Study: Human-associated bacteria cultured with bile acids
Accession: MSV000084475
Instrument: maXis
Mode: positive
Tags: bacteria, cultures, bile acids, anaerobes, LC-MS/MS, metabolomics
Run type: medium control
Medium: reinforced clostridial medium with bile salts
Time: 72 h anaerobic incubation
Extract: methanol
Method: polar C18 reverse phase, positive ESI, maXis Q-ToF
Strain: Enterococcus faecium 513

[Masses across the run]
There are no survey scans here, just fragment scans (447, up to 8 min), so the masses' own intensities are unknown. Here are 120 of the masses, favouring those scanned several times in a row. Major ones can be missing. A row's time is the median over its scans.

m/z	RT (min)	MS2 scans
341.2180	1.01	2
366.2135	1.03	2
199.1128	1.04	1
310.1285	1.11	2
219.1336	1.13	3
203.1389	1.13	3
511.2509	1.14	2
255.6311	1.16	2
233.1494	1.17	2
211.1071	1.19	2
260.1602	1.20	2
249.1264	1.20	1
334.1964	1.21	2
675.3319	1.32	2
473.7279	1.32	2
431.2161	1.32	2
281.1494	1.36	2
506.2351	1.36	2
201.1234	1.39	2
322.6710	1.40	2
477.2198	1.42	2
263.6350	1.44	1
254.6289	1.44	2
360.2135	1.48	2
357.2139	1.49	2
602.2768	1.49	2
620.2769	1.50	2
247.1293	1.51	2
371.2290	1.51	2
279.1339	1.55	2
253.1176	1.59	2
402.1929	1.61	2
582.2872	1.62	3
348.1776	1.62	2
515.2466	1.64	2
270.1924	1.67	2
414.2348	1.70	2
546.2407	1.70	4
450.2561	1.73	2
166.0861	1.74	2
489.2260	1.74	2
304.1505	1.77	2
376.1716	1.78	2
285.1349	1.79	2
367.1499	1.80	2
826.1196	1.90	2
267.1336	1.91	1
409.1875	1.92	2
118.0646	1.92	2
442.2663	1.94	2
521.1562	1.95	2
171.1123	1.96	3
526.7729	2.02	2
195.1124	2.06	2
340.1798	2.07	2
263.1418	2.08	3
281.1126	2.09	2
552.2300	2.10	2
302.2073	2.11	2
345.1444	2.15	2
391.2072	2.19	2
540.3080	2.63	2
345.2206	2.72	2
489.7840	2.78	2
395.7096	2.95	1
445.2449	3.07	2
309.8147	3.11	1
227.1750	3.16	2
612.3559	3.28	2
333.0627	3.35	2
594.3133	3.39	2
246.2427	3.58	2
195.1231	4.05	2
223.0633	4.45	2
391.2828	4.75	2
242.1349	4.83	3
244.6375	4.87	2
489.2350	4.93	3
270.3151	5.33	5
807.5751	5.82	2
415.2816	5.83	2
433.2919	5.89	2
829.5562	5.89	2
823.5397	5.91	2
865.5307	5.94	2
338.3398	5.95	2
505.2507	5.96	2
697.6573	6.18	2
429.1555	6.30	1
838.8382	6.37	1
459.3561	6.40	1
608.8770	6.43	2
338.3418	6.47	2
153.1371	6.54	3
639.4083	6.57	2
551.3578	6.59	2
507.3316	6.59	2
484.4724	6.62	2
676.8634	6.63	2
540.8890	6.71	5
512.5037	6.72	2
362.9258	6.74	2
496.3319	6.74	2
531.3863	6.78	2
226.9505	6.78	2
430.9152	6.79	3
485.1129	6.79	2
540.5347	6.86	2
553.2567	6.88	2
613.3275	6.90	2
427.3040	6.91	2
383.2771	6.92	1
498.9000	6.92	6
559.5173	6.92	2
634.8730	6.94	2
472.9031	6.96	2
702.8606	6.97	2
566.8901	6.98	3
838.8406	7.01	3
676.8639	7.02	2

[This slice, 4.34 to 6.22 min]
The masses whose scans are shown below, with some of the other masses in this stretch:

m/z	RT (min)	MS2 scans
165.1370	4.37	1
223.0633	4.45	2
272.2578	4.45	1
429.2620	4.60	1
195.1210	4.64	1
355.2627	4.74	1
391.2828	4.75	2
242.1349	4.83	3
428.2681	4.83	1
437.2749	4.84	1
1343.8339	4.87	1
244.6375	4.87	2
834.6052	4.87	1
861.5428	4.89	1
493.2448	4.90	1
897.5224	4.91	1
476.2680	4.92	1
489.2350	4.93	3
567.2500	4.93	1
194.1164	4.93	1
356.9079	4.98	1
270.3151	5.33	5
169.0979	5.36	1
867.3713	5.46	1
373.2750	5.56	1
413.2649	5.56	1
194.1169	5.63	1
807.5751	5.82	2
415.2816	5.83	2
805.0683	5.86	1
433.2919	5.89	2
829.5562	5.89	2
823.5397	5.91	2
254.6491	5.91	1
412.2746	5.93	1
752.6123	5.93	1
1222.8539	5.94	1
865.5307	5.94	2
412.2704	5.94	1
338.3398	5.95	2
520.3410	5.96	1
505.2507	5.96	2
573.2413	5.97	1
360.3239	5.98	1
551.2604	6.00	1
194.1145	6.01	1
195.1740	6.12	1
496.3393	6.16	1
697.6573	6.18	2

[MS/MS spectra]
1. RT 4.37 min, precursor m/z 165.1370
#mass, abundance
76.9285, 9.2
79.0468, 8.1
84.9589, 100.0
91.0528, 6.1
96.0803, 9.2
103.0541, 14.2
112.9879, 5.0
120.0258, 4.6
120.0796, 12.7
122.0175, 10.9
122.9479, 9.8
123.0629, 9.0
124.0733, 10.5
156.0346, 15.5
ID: Neutral losses: C2H7N to 120.0796. Fragments with one fitting formula: 96.0803 C6H10N+.

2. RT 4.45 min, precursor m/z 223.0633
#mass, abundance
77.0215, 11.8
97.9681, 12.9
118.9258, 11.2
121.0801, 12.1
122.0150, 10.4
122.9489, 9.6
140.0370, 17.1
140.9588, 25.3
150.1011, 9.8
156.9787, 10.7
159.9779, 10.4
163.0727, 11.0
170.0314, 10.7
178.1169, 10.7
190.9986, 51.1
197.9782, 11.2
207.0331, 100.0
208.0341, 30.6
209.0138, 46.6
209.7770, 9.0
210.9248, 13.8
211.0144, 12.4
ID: Best ion formula, uncertain: C9H19S3+. This scan alone may not settle the call. Some main peaks are unassigned, so the spectrum may be mixed.

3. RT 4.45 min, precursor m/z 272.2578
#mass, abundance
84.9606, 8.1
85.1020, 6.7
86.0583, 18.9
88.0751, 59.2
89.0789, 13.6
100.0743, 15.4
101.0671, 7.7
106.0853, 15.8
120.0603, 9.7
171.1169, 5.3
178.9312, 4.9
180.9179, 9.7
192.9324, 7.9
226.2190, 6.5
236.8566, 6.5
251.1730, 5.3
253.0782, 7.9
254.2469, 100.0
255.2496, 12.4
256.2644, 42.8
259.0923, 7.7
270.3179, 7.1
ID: Ion C16H34NO2+, likely [M+H]+ of C16H33NO2; structure open. Estimated probability 0.85.
Ranked candidates for C16H33NO2 [M+H]+: 0.22 delmopinol, CCCC(CCC)CCCC1COCCN1CCO; 0.05 3-dehydrohexadecasphinganine, CCCCCCCCCCCCCC(=O)C(N)CO; 0.73 other
Annotated peaks: 85.1020 = C6H13+; 88.0751 = C4H10NO+; 106.0853 = C4H12NO2+; 254.2469 = C16H32NO+ (H2O lost)

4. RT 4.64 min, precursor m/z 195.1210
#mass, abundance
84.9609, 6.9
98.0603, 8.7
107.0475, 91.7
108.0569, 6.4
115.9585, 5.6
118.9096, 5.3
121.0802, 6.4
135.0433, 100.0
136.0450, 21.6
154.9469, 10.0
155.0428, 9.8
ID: The ion is C11H16NO2+. The selected precursor is its M+1 isotope peak.

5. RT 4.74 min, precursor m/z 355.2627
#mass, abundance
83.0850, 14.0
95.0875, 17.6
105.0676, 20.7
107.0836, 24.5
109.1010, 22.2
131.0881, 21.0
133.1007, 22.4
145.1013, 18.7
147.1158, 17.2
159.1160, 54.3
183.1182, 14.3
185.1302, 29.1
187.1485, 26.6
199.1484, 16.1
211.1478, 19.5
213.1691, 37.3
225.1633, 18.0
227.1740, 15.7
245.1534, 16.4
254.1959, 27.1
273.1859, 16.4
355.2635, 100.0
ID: The ion is C24H35O2+.

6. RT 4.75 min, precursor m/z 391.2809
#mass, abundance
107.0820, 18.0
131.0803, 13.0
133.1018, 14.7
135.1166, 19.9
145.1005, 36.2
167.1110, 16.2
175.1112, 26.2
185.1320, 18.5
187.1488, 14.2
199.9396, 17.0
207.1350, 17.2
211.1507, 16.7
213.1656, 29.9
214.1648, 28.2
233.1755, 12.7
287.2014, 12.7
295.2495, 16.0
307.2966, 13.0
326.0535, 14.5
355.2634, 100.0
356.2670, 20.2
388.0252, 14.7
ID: Fragments with one fitting formula: 145.1005 C11H13+, 135.1166 C10H15+, 133.1018 C10H13+.

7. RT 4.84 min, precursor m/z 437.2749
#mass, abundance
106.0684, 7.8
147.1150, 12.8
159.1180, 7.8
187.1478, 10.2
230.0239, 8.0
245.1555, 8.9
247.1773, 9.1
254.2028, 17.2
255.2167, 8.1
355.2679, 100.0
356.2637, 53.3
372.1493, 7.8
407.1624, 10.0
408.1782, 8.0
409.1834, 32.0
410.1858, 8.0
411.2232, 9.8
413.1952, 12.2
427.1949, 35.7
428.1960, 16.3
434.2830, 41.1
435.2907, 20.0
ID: Best ion formula, uncertain: C25H41O4S+. This scan alone may not settle the call. Some main peaks are unassigned, so the spectrum may be mixed.

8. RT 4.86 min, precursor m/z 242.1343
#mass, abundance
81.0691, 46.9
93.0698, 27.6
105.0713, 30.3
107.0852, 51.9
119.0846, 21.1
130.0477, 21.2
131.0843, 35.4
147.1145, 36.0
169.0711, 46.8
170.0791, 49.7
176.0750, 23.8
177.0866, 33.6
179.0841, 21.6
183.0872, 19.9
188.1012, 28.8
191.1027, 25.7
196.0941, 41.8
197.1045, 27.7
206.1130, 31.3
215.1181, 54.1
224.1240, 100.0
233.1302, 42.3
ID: Neutral losses: H2O to 224.1240, 2 H2O to 206.1130.

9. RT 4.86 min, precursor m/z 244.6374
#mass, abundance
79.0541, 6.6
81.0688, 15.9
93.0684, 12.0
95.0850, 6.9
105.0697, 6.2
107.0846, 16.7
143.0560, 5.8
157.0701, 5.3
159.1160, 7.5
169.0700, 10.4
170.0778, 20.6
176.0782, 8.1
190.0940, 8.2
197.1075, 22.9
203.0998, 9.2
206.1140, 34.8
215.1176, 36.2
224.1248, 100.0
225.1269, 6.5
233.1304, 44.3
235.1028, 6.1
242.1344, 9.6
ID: Unassigned.

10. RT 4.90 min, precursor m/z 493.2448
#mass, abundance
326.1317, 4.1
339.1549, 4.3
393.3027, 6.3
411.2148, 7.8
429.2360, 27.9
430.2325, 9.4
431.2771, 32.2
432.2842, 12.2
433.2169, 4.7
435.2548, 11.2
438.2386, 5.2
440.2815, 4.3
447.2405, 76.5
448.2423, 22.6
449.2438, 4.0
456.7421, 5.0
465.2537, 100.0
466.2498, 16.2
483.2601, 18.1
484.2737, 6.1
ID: Best ion formula, uncertain: C27H33N4O5+. This scan alone may not settle the call.

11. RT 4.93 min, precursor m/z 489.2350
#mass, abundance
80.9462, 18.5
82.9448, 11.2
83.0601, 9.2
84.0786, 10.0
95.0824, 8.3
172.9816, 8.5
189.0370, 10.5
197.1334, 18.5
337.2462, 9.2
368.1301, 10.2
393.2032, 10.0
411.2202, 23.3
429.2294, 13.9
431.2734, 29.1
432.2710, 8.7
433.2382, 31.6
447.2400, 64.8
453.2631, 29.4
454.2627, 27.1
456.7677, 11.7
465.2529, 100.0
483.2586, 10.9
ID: Fragments with one fitting formula: 83.0601 C4H7N2+.

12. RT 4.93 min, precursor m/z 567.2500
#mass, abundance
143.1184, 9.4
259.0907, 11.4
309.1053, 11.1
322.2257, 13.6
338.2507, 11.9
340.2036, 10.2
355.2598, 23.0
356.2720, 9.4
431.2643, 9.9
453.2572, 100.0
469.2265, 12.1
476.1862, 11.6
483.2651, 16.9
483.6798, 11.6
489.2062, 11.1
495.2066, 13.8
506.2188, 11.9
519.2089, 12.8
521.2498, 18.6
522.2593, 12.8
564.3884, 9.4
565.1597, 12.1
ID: Neutral losses: C3H9NO2 to 476.1862. Fragments with one fitting formula: 143.1184 C7H15N2O+.

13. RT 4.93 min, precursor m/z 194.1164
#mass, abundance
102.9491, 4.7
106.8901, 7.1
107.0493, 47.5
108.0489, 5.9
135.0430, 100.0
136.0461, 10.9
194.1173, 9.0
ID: Best ion formula, uncertain: C11H16NO2+. This scan alone may not settle the call.

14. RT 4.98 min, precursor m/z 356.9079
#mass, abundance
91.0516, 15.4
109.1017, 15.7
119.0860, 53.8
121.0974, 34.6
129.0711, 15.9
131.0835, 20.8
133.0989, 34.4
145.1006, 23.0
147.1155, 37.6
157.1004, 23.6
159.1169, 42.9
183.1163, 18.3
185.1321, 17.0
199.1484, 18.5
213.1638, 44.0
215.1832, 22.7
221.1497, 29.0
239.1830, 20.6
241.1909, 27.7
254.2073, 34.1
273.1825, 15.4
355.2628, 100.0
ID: Fragments with one fitting formula: 145.1006 C11H13+, 119.0860 C9H11+, 109.1017 C8H13+.

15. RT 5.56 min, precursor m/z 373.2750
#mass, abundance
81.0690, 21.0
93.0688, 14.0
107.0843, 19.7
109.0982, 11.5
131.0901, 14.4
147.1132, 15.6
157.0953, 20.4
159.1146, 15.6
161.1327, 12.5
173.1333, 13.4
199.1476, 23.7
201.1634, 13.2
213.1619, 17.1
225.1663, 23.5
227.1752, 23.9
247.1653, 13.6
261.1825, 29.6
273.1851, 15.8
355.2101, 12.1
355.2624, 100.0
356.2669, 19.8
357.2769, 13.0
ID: The ion is C24H37O3+.

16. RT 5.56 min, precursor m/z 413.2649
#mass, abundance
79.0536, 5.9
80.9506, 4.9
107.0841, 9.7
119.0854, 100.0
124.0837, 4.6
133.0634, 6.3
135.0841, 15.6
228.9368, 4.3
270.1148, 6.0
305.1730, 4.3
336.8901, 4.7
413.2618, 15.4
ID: Ion C24H38NaO4+, likely [M+Na]+ of C24H38O4; structure open. This ion alone may not settle the call. Estimated probability 0.70.
Annotated peaks: 79.0536 = C6H7+; 119.0854 = C9H11+; 413.2618 = C24H38NaO4+ precursor

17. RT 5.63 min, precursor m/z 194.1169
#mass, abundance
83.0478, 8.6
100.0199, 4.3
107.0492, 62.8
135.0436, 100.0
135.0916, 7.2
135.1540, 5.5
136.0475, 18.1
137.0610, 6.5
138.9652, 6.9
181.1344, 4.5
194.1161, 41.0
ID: The ion is C11H16NO2+. This scan alone may not settle the call. Estimated probability 0.97.
Annotated peaks: 107.0492 = C7H7O+ (C4H9NO lost); 135.0436 = C8H7O2+ (C3H9N lost); 194.1161 = C11H16NO2+ precursor

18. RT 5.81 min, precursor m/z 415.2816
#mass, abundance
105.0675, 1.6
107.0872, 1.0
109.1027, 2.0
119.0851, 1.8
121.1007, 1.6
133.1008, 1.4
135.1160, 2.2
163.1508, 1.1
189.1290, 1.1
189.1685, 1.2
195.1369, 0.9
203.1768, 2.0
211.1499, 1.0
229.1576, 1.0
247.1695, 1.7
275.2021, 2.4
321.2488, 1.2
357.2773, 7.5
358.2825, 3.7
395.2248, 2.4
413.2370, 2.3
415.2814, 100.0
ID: [M+Na]+ of C24H40O4; a weak lead is Deoxycholic acid, CC(CCC(=O)O)C1CCC2C3CCC4CC(O)CCC4(C)C3CC(O)C12C or something close to it. Estimated probability 0.56. Class: Steroids and steroid derivatives.
Ranked candidates for C24H40O4 [M+Na]+: 0.07 Deoxycholic acid, CC(CCC(=O)O)C1CCC2C3CCC4CC(O)CCC4(C)C3CC(O)C12C; 0.04 1beta,3alpha-Dihydroxy-5beta-cholan-24-oic Acid, CC(CCC(=O)O)C1CCC2C3CCC4CC(O)CC(O)C4(C)C3CCC12C; 0.04 Avideoxycholic acid, CC(CCC(=O)O)C1C(O)CC2C3CCC4CC(O)CCC4(C)C3CCC21C; 0.04 ChenoDeoxyCholic acid, CC(CCC(=O)O)C1CCC2C3C(O)CC4CC(O)CCC4(C)C3CCC12C; 0.03 CC(CCC(=O)O)C1CC(O)C2C3CCC4CC(O)CCC4(C)C3CCC12C; 0.78 other
Annotated peaks: 119.0851 = C9H11+; 121.1007 = C9H13+; 133.1008 = C10H13+; 135.1160 = C10H15+; 195.1369 = C12H19O2+; 247.1695 = C16H23O2+; 275.2021 = C18H27O2+; 415.2814 = C24H40NaO4+ precursor

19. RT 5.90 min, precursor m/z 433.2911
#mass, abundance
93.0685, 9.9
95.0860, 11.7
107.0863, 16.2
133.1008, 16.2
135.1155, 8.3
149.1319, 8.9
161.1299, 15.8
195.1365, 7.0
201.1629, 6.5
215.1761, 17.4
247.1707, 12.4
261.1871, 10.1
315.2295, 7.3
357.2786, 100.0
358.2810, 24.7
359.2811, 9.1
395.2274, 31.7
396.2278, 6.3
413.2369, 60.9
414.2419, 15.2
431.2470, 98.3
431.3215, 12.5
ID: The ion is C24H42NaO5+. This ion alone may not settle the call.

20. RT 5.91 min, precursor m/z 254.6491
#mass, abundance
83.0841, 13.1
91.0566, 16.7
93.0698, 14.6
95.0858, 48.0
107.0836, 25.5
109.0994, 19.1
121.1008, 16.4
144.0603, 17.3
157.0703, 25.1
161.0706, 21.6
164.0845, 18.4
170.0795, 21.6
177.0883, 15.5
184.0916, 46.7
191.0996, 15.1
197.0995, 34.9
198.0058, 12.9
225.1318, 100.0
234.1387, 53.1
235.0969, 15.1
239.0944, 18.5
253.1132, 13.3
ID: Unassigned.

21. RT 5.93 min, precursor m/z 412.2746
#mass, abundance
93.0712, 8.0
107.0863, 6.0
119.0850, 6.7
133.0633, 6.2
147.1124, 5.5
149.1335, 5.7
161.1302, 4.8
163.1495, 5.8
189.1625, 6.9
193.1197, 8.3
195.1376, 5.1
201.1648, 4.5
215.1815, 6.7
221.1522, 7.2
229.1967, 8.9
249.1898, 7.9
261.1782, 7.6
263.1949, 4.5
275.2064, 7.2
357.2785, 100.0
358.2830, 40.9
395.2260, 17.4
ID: Fragments with one fitting formula: 147.1124 C6H15N2O2+, 119.0850 C9H11+, 107.0863 C8H11+.

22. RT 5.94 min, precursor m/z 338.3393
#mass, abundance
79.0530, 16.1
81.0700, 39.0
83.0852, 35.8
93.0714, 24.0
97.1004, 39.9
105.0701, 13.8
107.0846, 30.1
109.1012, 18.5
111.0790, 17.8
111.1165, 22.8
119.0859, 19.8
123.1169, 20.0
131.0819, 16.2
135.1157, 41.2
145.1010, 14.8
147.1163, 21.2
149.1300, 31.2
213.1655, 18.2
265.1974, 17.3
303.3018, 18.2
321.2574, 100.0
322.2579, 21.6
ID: Neutral losses: H2O + NH3 to 303.3018. Fragments with one fitting formula: 123.1169 C9H15+, 119.0859 C9H11+, 111.1165 C8H15+, 109.1012 C8H13+, 107.0846 C8H11+, 105.0701 C8H9+, 97.1004 C7H13+, 83.0852 C6H11+, 81.0700 C6H9+.

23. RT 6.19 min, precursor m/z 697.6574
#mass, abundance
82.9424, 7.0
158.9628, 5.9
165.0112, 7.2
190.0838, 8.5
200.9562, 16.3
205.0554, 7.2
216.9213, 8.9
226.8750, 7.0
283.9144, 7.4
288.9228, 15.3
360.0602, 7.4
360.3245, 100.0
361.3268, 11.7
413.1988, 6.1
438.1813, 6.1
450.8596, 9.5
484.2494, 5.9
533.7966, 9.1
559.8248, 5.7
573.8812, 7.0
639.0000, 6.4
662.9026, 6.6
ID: The ion is C44H86N2NaO2+. This scan alone may not settle the call. Estimated probability 0.95.
Annotated peaks: 190.0838 = C9H13NNaO2+

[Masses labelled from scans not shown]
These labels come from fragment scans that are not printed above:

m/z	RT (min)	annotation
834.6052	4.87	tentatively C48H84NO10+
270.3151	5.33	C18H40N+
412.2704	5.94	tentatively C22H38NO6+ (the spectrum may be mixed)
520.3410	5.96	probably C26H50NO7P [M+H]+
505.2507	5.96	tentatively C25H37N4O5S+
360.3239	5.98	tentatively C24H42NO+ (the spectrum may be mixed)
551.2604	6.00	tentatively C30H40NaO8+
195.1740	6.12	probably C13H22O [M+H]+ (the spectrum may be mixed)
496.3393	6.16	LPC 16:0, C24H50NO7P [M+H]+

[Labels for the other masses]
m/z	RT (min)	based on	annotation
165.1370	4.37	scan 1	unassigned
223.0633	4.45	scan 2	tentatively C9H19S3+ (the spectrum may be mixed)
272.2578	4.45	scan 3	probably C16H33NO2 [M+H]+
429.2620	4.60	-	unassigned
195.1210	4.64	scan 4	perhaps an isotope peak of C11H16NO2+
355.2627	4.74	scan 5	probably C24H35O2+
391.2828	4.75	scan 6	unassigned
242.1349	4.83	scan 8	unassigned
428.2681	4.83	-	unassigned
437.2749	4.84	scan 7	tentatively C25H41O4S+ (the spectrum may be mixed)
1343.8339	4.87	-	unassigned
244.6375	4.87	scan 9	unassigned
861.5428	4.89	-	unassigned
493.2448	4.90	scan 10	tentatively C27H33N4O5+
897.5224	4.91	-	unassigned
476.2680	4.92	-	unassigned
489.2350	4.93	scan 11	unassigned
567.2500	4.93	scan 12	unassigned
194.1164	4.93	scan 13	tentatively C11H16NO2+
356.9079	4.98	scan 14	unassigned
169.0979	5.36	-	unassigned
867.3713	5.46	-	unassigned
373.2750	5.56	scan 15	probably C24H37O3+
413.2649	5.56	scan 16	probably C24H38O4 [M+Na]+
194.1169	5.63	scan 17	probably C11H16NO2+
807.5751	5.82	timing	probably [2M+Na]+ of the molecule that gives 415.2816 (tentatively Deoxycholic acid or an isomer)
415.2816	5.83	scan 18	tentatively Deoxycholic acid or an isomer, C24H40O4 [M+Na]+
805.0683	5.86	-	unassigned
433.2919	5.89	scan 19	probably C24H42NaO5+
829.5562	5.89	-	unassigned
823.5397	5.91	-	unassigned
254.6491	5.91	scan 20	unassigned
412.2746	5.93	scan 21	unassigned
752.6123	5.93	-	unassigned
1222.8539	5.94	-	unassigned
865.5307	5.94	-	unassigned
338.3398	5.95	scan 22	unassigned
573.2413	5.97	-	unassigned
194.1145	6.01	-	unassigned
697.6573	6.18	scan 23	probably C44H86N2NaO2+

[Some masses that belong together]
- At 5.83 min, 2 masses probably come from one molecule, tentatively Deoxycholic acid or an isomer (C24H40O4): 415.2816 [M+Na]+ and 807.5751 [2M+Na]+.